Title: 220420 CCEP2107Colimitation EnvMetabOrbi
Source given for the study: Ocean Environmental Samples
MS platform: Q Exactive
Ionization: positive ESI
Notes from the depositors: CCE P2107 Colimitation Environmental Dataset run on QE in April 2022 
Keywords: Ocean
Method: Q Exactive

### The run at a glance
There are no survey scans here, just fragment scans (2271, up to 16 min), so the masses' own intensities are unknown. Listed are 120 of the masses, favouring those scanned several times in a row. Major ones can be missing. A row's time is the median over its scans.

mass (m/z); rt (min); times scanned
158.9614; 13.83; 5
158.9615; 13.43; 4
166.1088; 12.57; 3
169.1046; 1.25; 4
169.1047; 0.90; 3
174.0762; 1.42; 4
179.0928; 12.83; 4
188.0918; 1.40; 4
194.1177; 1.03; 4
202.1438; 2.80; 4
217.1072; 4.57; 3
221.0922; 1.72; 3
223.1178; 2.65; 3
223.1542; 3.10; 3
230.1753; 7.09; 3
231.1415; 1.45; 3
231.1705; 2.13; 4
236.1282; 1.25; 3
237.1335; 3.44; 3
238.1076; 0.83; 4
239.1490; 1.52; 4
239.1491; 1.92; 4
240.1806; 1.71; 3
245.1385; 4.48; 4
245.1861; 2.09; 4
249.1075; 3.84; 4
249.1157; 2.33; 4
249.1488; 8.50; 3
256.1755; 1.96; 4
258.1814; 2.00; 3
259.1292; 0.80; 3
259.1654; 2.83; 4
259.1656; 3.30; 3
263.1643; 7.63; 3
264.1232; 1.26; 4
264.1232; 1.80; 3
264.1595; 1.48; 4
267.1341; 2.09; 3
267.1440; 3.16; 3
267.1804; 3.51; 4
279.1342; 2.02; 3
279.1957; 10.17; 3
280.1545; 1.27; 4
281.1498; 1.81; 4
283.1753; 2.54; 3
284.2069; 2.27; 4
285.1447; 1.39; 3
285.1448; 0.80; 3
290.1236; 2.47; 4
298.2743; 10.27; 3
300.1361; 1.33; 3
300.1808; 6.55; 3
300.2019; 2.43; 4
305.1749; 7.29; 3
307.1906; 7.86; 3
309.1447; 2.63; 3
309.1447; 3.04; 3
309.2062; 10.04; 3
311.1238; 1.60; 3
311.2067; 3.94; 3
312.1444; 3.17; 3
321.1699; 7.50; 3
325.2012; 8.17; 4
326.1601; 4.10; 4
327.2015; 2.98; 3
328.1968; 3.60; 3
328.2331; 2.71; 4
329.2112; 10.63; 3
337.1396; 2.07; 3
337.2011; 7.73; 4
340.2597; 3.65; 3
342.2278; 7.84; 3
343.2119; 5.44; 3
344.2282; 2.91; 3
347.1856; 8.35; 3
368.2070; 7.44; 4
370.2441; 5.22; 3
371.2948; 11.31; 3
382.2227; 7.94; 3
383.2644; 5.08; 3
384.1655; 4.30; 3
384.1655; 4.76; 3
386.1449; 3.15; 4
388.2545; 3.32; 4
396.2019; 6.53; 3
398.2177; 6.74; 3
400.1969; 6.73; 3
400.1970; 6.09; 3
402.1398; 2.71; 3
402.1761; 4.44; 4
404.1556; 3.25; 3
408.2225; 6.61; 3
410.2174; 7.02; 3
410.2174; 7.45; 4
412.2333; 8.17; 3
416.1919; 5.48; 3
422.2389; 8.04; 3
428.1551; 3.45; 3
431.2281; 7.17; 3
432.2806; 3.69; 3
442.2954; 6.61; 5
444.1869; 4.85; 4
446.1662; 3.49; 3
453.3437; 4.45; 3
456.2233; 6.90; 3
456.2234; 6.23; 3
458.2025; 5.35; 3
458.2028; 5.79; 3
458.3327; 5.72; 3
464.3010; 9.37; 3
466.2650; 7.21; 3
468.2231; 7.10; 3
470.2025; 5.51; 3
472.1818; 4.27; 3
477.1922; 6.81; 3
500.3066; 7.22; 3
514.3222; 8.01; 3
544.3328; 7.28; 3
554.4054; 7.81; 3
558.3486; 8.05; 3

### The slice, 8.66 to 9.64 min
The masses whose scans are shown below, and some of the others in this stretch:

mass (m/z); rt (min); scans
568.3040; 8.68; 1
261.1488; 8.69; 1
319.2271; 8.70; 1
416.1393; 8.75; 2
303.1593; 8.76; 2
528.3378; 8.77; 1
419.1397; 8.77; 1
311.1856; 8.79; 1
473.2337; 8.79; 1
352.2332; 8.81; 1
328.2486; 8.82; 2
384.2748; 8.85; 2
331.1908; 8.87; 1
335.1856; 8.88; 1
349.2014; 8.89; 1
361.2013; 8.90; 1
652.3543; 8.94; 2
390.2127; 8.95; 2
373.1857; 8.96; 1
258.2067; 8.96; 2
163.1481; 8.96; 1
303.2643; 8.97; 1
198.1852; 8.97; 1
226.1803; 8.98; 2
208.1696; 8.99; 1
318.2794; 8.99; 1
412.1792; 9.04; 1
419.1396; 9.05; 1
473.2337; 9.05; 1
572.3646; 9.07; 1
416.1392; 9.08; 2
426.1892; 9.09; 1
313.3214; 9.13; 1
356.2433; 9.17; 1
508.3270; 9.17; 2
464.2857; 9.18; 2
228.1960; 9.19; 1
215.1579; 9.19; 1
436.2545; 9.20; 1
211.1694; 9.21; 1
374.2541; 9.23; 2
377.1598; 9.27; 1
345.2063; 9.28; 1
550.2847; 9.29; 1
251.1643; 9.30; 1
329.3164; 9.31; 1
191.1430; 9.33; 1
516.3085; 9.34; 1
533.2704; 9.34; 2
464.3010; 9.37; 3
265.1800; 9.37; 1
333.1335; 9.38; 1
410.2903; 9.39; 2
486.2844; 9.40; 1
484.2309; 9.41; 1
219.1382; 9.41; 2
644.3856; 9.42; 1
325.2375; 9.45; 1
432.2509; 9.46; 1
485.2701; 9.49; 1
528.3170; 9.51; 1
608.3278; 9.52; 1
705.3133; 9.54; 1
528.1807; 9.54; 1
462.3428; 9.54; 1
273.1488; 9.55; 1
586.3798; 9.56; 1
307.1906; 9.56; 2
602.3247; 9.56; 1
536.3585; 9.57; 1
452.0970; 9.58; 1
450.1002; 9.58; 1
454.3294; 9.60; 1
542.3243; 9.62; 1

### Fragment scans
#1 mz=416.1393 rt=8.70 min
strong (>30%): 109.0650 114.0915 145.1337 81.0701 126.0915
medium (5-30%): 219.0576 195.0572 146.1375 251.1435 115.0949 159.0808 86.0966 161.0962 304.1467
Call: Likely formula C20H27Cl2NO4 ([M+H]+, ion C20H28Cl2NO4+). Confidence 0.75.
Assigned peaks:
- 81.0701: C6H9+
- 86.0966: C5H12N+
- 109.0650: C7H9O+
- 114.0915: C6H12NO+
- 126.0915: C7H12NO+
- 159.0808: C11H11O+
- 161.0962: C11H13O+
- 195.0572: C11H12ClO+
- 219.0576: C13H12ClO+ loss of C7H16ClNO3
- 251.1435: C18H19O+
- 304.1467: C18H23ClNO+ loss of C2H5ClO3

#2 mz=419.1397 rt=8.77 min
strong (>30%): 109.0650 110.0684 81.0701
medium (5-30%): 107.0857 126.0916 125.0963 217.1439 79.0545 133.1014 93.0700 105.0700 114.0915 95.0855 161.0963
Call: Fragments with one fitting formula: 133.1014 C10H13+, 126.0916 C7H12NO+, 125.0963 C8H13O+, 114.0915 C6H12NO+, 109.0650 C7H9O+, 107.0857 C8H11+, 105.0700 C8H9+, 95.0855 C7H11+, 93.0700 C7H9+, 81.0701 C6H9+, 79.0545 C6H7+. Formula: undetermined. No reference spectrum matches.

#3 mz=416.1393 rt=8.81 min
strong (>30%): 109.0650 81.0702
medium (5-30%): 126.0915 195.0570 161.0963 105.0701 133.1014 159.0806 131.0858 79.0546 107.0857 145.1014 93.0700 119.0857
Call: Likely formula C20H27Cl2NO4 ([M+H]+, ion C20H28Cl2NO4+). This scan alone may not settle the call. Confidence 0.77.
Assigned peaks:
- 79.0546: C6H7+
- 81.0702: C6H9+
- 93.0700: C7H9+
- 105.0701: C8H9+
- 107.0857: C8H11+
- 109.0650: C7H9O+
- 119.0857: C9H11+
- 126.0915: C7H12NO+
- 131.0858: C10H11+
- 133.1014: C10H13+
- 145.1014: C11H13+
- 159.0806: C11H11O+
- 161.0963: C11H13O+
- 195.0570: C11H12ClO+

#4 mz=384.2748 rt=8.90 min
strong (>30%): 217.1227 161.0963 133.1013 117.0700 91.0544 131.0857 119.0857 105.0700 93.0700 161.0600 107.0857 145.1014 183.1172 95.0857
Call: Likely formula C21H34O5 ([M+NH4]+, ion C21H38NO5+). Confidence 0.97.
Assigned peaks:
- 91.0544: C7H7+
- 93.0700: C7H9+
- 95.0857: C7H11+
- 105.0700: C8H9+
- 107.0857: C8H11+
- 117.0700: C9H9+
- 119.0857: C9H11+
- 131.0857: C10H11+
- 133.1013: C10H13+
- 145.1014: C11H13+
- 161.0600: C10H9O2+
- 161.0963: C11H13O+
- 183.1172: C14H15+

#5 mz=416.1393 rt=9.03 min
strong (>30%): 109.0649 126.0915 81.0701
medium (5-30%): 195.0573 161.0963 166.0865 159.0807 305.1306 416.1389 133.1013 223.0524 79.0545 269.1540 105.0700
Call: Tentative composition C20H28Cl2NO4+. Confidence 0.62.
Assigned peaks:
- 79.0545: C6H7+
- 81.0701: C6H9+
- 105.0700: C8H9+
- 109.0649: C7H9O+
- 126.0915: C7H12NO+
- 133.1013: C10H13+
- 159.0807: C11H11O+
- 161.0963: C11H13O+
- 166.0865: C9H12NO2+
- 195.0573: C11H12ClO+
- 223.0524: C12H12ClO2+ loss of C8H16ClNO2
- 269.1540: C18H21O2+
- 305.1306: C18H22ClO2+ loss of C2H6ClNO2
- 416.1389: precursor

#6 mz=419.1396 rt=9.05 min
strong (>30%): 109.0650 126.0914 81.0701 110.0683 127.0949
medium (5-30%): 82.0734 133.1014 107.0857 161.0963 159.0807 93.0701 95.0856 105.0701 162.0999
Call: Fragments with one fitting formula: 133.1014 C10H13+, 126.0914 C7H12NO+, 109.0650 C7H9O+, 107.0857 C8H11+, 105.0701 C8H9+, 95.0856 C7H11+, 93.0701 C7H9+, 81.0701 C6H9+. Tentative formulas, best first: C27H19N2O3+, score 0.33. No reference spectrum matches.

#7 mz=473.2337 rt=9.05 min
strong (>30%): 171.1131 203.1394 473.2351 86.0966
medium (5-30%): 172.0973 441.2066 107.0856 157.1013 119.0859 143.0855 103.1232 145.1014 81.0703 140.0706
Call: Losses from the precursor: CH4O to 441.2066. Fragments with one fitting formula: 172.0973 C8H14NO3+, 171.1131 C8H15N2O2+, 157.1013 C12H13+, 145.1014 C11H13+, 143.0855 C11H11+, 140.0706 C7H10NO2+, 119.0859 C9H11+, 107.0856 C8H11+, 103.1232 C5H15N2+, 86.0966 C5H12N+, 81.0703 C6H9+. Possible markers: 86.0966 (leucine or isoleucine immonium). Tentative formulas, best first: C18H37N2O12+, score 0.15. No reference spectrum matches.

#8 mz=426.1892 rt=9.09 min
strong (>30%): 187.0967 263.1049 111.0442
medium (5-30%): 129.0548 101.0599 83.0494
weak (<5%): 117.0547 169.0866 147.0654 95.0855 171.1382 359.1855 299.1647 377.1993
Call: Tentative formulas, best first: C17H33NO9P+, score 0.54; C22H29NNaO6+, score 0.17. If C17H33NO9P+: fragments: 263.1049 C11H20O5P+, 187.0967 C9H15O4+, 129.0548 C6H9O3+, 117.0547 C5H9O3+, 111.0442 C6H7O2+, 101.0599 C5H9O2+, 83.0494 C5H7O+. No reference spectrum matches.

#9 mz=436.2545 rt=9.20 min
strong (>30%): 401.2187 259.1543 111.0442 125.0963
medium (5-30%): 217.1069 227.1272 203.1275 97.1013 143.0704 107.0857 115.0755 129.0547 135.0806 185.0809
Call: Likely formula C20H34O9 ([M+NH4]+, ion C20H38NO9+). Confidence 1.00.
Assigned peaks:
- 97.1013: C7H13+
- 107.0857: C8H11+
- 111.0442: C6H7O2+
- 115.0755: C6H11O2+
- 125.0963: C8H13O+
- 129.0547: C6H9O3+
- 135.0806: C9H11O+
- 143.0704: C7H11O3+
- 185.0809: C9H13O4+
- 203.1275: C10H19O4+
- 217.1069: C10H17O5+
- 227.1272: C12H19O4+
- 259.1543: C13H23O5+ loss of C7H15NO4

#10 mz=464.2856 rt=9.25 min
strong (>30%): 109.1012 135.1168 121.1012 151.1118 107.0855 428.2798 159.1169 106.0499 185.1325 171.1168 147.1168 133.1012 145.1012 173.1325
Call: Tentative composition C22H42NO9+. Confidence 0.56.
Assigned peaks:
- 107.0855: C8H11+
- 109.1012: C8H13+
- 121.1012: C9H13+
- 133.1012: C10H13+
- 135.1168: C10H15+
- 145.1012: C11H13+
- 147.1168: C11H15+
- 151.1118: C10H15O+
- 159.1169: C12H15+
- 171.1168: C13H15+
- 173.1325: C13H17+
- 185.1325: C14H17+

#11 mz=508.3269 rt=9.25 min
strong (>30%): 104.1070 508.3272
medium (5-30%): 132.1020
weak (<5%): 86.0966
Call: Likely CCC=CCC=CCC=CCC=CCC=CCC(=O)OCC(O)COC(OCC[N+](C)(C)C)C(=O)[O-] or a close isomer (C28H45NO7, [M+H]+). Confidence 0.71.
Assigned peaks:
- 104.1070: C5H14NO+
- 132.1020: C6H14NO2+
- 508.3272: precursor

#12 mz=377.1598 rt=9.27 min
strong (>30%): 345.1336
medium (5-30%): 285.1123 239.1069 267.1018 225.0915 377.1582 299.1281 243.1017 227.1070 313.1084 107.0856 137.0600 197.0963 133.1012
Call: Composition C20H25O7+; not identified further. Confidence 0.98.
Assigned peaks:
- 107.0856: C8H11+
- 133.1012: C10H13+
- 137.0600: C8H9O2+
- 197.0963: C14H13O+ loss of C6H12O6
- 225.0915: C15H13O2+ loss of C5H12O5
- 227.1070: C15H15O2+ loss of C5H10O5
- 239.1069: C16H15O2+ loss of C4H10O5
- 243.1017: C15H15O3+ loss of C5H10O4
- 267.1018: C17H15O3+
- 285.1123: C17H17O4+ loss of C3H8O3
- 299.1281: C18H19O4+ loss of C2H6O3
- 345.1336: C19H21O6+ loss of CH4O
- 377.1582: precursor

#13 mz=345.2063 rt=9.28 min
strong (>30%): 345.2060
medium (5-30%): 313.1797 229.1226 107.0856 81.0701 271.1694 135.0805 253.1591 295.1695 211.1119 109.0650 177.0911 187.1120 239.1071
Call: Composition C21H29O4+; not identified further. Confidence 1.00.
Assigned peaks:
- 81.0701: C6H9+
- 107.0856: C8H11+
- 109.0650: C7H9O+
- 135.0805: C9H11O+
- 177.0911: C11H13O2+ loss of C10H16O2
- 187.1120: C13H15O+ loss of C8H14O3
- 211.1119: C15H15O+ loss of C6H14O3
- 229.1226: C15H17O2+ loss of C6H12O2
- 253.1591: C18H21O+ loss of C3H8O3
- 271.1694: C18H23O2+ loss of C3H6O2
- 295.1695: C20H23O2+
- 313.1797: C20H25O3+ loss of CH4O
- 345.2060: precursor

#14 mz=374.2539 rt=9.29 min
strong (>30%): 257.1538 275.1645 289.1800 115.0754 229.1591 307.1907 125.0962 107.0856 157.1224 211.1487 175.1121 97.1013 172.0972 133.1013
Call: Composition C19H36NO6+; not identified further. Confidence 0.99.
Assigned peaks:
- 97.1013: C7H13+
- 107.0856: C8H11+
- 115.0754: C6H11O2+
- 125.0962: C8H13O+
- 133.1013: C10H13+
- 157.1224: C9H17O2+
- 172.0972: C8H14NO3+
- 175.1121: C12H15O+
- 211.1487: C16H19+
- 229.1591: C16H21O+
- 257.1538: C17H21O2+
- 275.1645: C17H23O3+
- 289.1800: C18H25O3+
- 307.1907: C18H27O4+

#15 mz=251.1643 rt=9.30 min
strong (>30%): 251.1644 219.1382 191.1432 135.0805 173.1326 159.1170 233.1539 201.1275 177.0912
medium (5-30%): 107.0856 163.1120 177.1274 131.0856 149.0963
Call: Likely formula C15H22O3 ([M+H]+, ion C15H23O3+). Confidence 0.97.
Assigned peaks:
- 107.0856: C8H11+ loss of C7H12O3
- 131.0856: C10H11+ loss of C5H12O3
- 135.0805: C9H11O+ loss of C6H12O2
- 149.0963: C10H13O+ loss of C5H10O2
- 159.1170: C12H15+ loss of C3H8O3
- 163.1120: C11H15O+ loss of C4H8O2
- 173.1326: C13H17+ loss of C2H6O3
- 177.0912: C11H13O2+ loss of C4H10O
- 177.1274: C12H17O+ loss of C3H6O2
- 191.1432: C13H19O+ loss of C2H4O2
- 201.1275: C14H17O+
- 219.1382: C14H19O2+ loss of CH4O
- 233.1539: C15H21O2+ loss of H2O
- 251.1644: precursor

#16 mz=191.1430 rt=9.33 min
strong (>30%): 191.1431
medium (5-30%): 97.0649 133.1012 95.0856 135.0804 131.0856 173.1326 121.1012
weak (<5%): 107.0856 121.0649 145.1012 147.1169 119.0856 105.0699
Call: Composition C13H19O+; not identified further. Confidence 1.00.
Assigned peaks:
- 95.0856: C7H11+ loss of C6H8O
- 97.0649: C6H9O+ loss of C7H10
- 105.0699: C8H9+ loss of C5H10O
- 107.0856: C8H11+ loss of C5H8O
- 119.0856: C9H11+ loss of C4H8O
- 121.0649: C8H9O+ loss of C5H10
- 121.1012: C9H13+ loss of C4H6O
- 131.0856: C10H11+ loss of C3H8O
- 133.1012: C10H13+ loss of C3H6O
- 135.0804: C9H11O+ loss of C4H8
- 145.1012: C11H13+ loss of C2H6O
- 147.1169: C11H15+ loss of C2H4O
- 173.1326: C13H17+ loss of H2O
- 191.1431: precursor

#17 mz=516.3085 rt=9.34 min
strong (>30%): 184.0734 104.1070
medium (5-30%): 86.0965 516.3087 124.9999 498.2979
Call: lysophosphatidylcholine; LPC 18:4; C26H46NO7P; [M+H]+.
Assigned peaks:
- 86.0965: C5H12N+
- 104.1070: C5H14NO+
- 124.9999: C2H6O4P+
- 184.0734: C5H15NO4P+
- 498.2979: C26H45NO6P+ loss of H2O
- 516.3087: precursor

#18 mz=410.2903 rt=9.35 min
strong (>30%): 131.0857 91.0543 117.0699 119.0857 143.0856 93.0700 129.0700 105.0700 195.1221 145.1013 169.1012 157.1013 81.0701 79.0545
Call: Likely formula C23H36O5 ([M+NH4]+, ion C23H40NO5+). Confidence 0.95.
Assigned peaks:
- 79.0545: C6H7+
- 81.0701: C6H9+
- 91.0543: C7H7+
- 93.0700: C7H9+
- 105.0700: C8H9+
- 117.0699: C9H9+
- 119.0857: C9H11+
- 129.0700: C10H9+
- 131.0857: C10H11+
- 143.0856: C11H11+
- 145.1013: C11H13+
- 157.1013: C12H13+
- 169.1012: C13H13+
- 195.1221: C8H19O5+

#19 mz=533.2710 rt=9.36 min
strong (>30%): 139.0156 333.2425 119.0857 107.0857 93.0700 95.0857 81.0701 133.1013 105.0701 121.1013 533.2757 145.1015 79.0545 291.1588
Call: Fragments with one fitting formula: 145.1015 C11H13+, 133.1013 C10H13+, 121.1013 C9H13+, 119.0857 C9H11+, 107.0857 C8H11+, 105.0701 C8H9+, 95.0857 C7H11+, 93.0700 C7H9+, 81.0701 C6H9+, 79.0545 C6H7+. Formula: undetermined. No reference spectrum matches.

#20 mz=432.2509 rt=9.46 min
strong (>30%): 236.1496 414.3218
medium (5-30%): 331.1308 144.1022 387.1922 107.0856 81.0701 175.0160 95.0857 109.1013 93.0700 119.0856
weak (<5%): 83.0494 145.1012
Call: Fragments with one fitting formula: 144.1022 C7H14NO2+, 119.0856 C9H11+, 109.1013 C8H13+, 107.0856 C8H11+, 95.0857 C7H11+, 93.0700 C7H9+, 81.0701 C6H9+. Formula: undetermined. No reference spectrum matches.

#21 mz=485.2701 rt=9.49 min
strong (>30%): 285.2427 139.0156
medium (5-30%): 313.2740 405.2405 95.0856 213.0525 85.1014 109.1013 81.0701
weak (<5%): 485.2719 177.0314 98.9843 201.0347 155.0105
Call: Fragments with one fitting formula: 109.1013 C8H13+, 95.0856 C7H11+, 85.1014 C6H13+, 81.0701 C6H9+. Formula: undetermined. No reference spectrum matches.

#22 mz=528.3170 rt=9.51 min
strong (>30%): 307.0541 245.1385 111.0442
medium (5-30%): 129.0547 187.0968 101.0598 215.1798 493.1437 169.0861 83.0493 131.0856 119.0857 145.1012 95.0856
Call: Tentative composition C27H46NO9+. Confidence 0.53.
Assigned peaks:
- 83.0493: C5H7O+
- 95.0856: C7H11+
- 101.0598: C5H9O2+
- 111.0442: C6H7O2+
- 119.0857: C9H11+
- 129.0547: C6H9O3+
- 131.0856: C10H11+
- 145.1012: C11H13+
- 169.0861: C9H13O3+
- 187.0968: C9H15O4+
- 215.1798: C16H23+
- 245.1385: C12H21O5+

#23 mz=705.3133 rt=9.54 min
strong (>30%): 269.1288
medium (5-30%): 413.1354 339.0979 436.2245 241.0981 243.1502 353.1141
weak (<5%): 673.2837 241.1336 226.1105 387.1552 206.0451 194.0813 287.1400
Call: Tentative formulas, best first: C37H45N4O10+, score 0.08. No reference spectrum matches.

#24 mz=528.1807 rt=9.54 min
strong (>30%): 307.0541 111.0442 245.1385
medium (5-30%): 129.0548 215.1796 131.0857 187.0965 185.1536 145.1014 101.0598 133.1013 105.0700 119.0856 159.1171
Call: Tentative formulas, best first: C34H26NO5+, score 0.78. If C34H26NO5+: fragments: 159.1171 C12H15+, 145.1014 C11H13+, 133.1013 C10H13+, 131.0857 C10H11+, 129.0548 C6H9O3+, 119.0856 C9H11+, 111.0442 C6H7O2+, 105.0700 C8H9+, 101.0598 C5H9O2+. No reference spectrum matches.

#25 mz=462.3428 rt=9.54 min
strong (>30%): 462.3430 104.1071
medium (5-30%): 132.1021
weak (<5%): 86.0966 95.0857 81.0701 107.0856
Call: [M+H]+ of C24H47NO7; a weak lead is LDGCC 14:0, CCCCCCCCCCCCCC(=O)OCC(O)COC(OCC[N+](C)(C)C)C(=O)[O-] or something close to it. Confidence 0.62.
Assigned peaks:
- 104.1071: C5H14NO+
- 132.1021: C6H14NO2+
- 462.3430: precursor

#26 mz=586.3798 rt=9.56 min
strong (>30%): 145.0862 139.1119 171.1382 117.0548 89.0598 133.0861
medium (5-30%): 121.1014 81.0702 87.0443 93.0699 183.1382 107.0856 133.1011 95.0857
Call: Tentative composition C27H56NO12+. Confidence 0.56.
Assigned peaks:
- 81.0702: C6H9+
- 87.0443: C4H7O2+
- 89.0598: C4H9O2+
- 93.0699: C7H9+
- 95.0857: C7H11+
- 107.0856: C8H11+
- 117.0548: C5H9O3+
- 121.1014: C9H13+
- 133.0861: C6H13O3+
- 133.1011: C10H13+
- 139.1119: C9H15O+
- 145.0862: C7H13O3+
- 171.1382: C10H19O2+
- 183.1382: C11H19O2+

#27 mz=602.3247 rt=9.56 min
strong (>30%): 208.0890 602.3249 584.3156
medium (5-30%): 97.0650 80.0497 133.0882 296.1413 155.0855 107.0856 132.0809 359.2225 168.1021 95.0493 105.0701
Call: Losses from the precursor: H2O to 584.3156. Tentative formulas, best first: C33H49NO7P+, score 0.86. If C33H49NO7P+: assigned ions: 584.3156 C33H47NO6P+, 359.2225 C22H31O4+, 296.1413 C15H23NO3P+, 168.1021 C9H14NO2+, 155.0855 C12H11+, 132.0809 C9H10N+, 107.0856 C8H11+, 105.0701 C8H9+, 97.0650 C6H9O+, 95.0493 C6H7O+, 80.0497 C5H6N+. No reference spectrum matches.

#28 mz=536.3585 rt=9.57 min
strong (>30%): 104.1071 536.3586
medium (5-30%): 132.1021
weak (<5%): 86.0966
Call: Likely LDGCC 20:5, CCC=CCC=CCC=CCC=CCC=CCCCC(=O)OCC(O)COC(OCC[N+](C)(C)C)C(=O)[O-] or a close isomer (C30H49NO7, [M+H]+). This scan alone may not settle the call. Confidence 0.77.
Assigned peaks:
- 104.1071: C5H14NO+
- 132.1021: C6H14NO2+
- 536.3586: precursor
Chance of each structure for C30H49NO7 [M+H]+:
- LDGCC 20:5, CCC=CCC=CCC=CCC=CCC=CCCCC(=O)OCC(O)COC(OCC[N+](C)(C)C)C(=O)[O-], p=0.23
- not listed, p=0.77

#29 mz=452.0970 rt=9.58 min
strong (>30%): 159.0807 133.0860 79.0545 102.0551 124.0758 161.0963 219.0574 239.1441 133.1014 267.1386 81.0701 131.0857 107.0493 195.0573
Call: Fragments with one fitting formula: 133.1014 C10H13+, 133.0860 C6H13O3+, 131.0857 C10H11+, 124.0758 C7H10NO+, 107.0493 C7H7O+, 102.0551 C4H8NO2+, 81.0701 C6H9+, 79.0545 C6H7+. Possible markers: 133.0860 (polyethylene glycol unit). Formula: undetermined. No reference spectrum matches.

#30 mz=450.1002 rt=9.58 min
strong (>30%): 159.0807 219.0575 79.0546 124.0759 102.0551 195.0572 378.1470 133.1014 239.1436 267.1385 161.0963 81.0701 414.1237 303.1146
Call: Losses from the precursor: HCl to 414.1237. Fragments with one fitting formula: 133.1014 C10H13+, 124.0759 C7H10NO+, 102.0551 C4H8NO2+, 81.0701 C6H9+, 79.0546 C6H7+. Formula: undetermined. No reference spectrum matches.

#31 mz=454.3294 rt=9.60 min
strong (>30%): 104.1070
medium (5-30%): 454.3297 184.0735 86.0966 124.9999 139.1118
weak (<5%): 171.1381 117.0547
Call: A weak lead: LPC O-14:0, C22H48NO6P, [M+H]+. Confidence 0.54.
Assigned peaks:
- 86.0966: C5H12N+
- 104.1070: C5H14NO+
- 124.9999: C2H6O4P+
- 139.1118: C9H15O+
- 171.1381: C10H19O2+
- 184.0735: C5H15NO4P+
- 454.3297: precursor

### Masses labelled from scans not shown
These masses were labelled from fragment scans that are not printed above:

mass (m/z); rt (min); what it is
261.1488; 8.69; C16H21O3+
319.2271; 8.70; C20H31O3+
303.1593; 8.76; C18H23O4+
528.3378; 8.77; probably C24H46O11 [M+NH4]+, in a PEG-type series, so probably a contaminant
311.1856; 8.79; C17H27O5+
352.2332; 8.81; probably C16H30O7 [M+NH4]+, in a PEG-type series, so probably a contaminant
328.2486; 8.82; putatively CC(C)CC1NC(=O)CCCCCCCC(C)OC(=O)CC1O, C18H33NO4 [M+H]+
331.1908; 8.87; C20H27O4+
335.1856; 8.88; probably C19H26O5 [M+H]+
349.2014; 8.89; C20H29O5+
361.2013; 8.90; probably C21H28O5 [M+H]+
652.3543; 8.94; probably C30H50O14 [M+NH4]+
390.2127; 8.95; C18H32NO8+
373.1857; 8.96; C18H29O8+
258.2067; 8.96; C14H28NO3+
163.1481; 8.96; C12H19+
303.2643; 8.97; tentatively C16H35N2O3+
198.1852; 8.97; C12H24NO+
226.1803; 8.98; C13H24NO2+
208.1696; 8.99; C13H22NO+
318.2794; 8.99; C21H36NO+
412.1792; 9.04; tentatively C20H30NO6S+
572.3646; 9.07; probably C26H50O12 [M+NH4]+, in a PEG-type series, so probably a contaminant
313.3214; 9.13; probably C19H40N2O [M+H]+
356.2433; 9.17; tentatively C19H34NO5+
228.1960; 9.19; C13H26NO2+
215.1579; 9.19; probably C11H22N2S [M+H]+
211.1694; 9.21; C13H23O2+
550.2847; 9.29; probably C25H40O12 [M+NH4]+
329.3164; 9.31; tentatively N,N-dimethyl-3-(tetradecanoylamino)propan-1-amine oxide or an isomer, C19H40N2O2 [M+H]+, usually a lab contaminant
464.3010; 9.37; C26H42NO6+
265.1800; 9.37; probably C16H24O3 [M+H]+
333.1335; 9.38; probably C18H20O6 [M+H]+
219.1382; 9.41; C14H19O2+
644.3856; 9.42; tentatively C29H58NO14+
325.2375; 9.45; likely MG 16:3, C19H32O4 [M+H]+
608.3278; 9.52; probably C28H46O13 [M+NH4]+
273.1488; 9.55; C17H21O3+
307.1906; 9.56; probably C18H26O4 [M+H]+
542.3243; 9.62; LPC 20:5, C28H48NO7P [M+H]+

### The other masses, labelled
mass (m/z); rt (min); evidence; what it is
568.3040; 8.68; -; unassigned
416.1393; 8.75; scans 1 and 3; probably C20H27Cl2NO4 [M+H]+
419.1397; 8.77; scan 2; unassigned
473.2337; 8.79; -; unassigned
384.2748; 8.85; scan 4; probably C21H34O5 [M+NH4]+
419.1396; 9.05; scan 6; unassigned
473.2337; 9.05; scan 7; unassigned
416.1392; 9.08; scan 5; tentatively C20H28Cl2NO4+
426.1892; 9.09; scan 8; unassigned
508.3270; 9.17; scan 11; likely CCC=CCC=CCC=CCC=CCC=CCC(=O)OCC(O)COC(OCC[N+](C)(C)C)C(=O)[O-] or an isomer, C28H45NO7 [M+H]+
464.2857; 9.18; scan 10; tentatively C22H42NO9+
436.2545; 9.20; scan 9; probably C20H34O9 [M+NH4]+
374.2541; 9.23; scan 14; C19H36NO6+
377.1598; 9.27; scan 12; C20H25O7+
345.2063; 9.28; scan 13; C21H29O4+
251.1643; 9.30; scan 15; probably C15H22O3 [M+H]+
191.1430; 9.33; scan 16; C13H19O+
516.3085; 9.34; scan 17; LPC 18:4, C26H46NO7P [M+H]+
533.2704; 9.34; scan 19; unassigned
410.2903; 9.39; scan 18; probably C23H36O5 [M+NH4]+
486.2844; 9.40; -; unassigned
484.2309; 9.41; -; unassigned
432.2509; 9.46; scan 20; unassigned
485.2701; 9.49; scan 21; unassigned
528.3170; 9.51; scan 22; tentatively C27H46NO9+
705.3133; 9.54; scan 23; unassigned
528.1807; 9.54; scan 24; unassigned
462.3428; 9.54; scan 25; tentatively LDGCC 14:0 or an isomer, C24H47NO7 [M+H]+
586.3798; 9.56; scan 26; tentatively C27H56NO12+
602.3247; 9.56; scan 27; unassigned
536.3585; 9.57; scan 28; likely LDGCC 20:5 or an isomer, C30H49NO7 [M+H]+
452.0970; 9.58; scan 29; unassigned
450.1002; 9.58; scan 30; unassigned
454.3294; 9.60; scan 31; tentatively LPC O-14:0, C22H48NO6P [M+H]+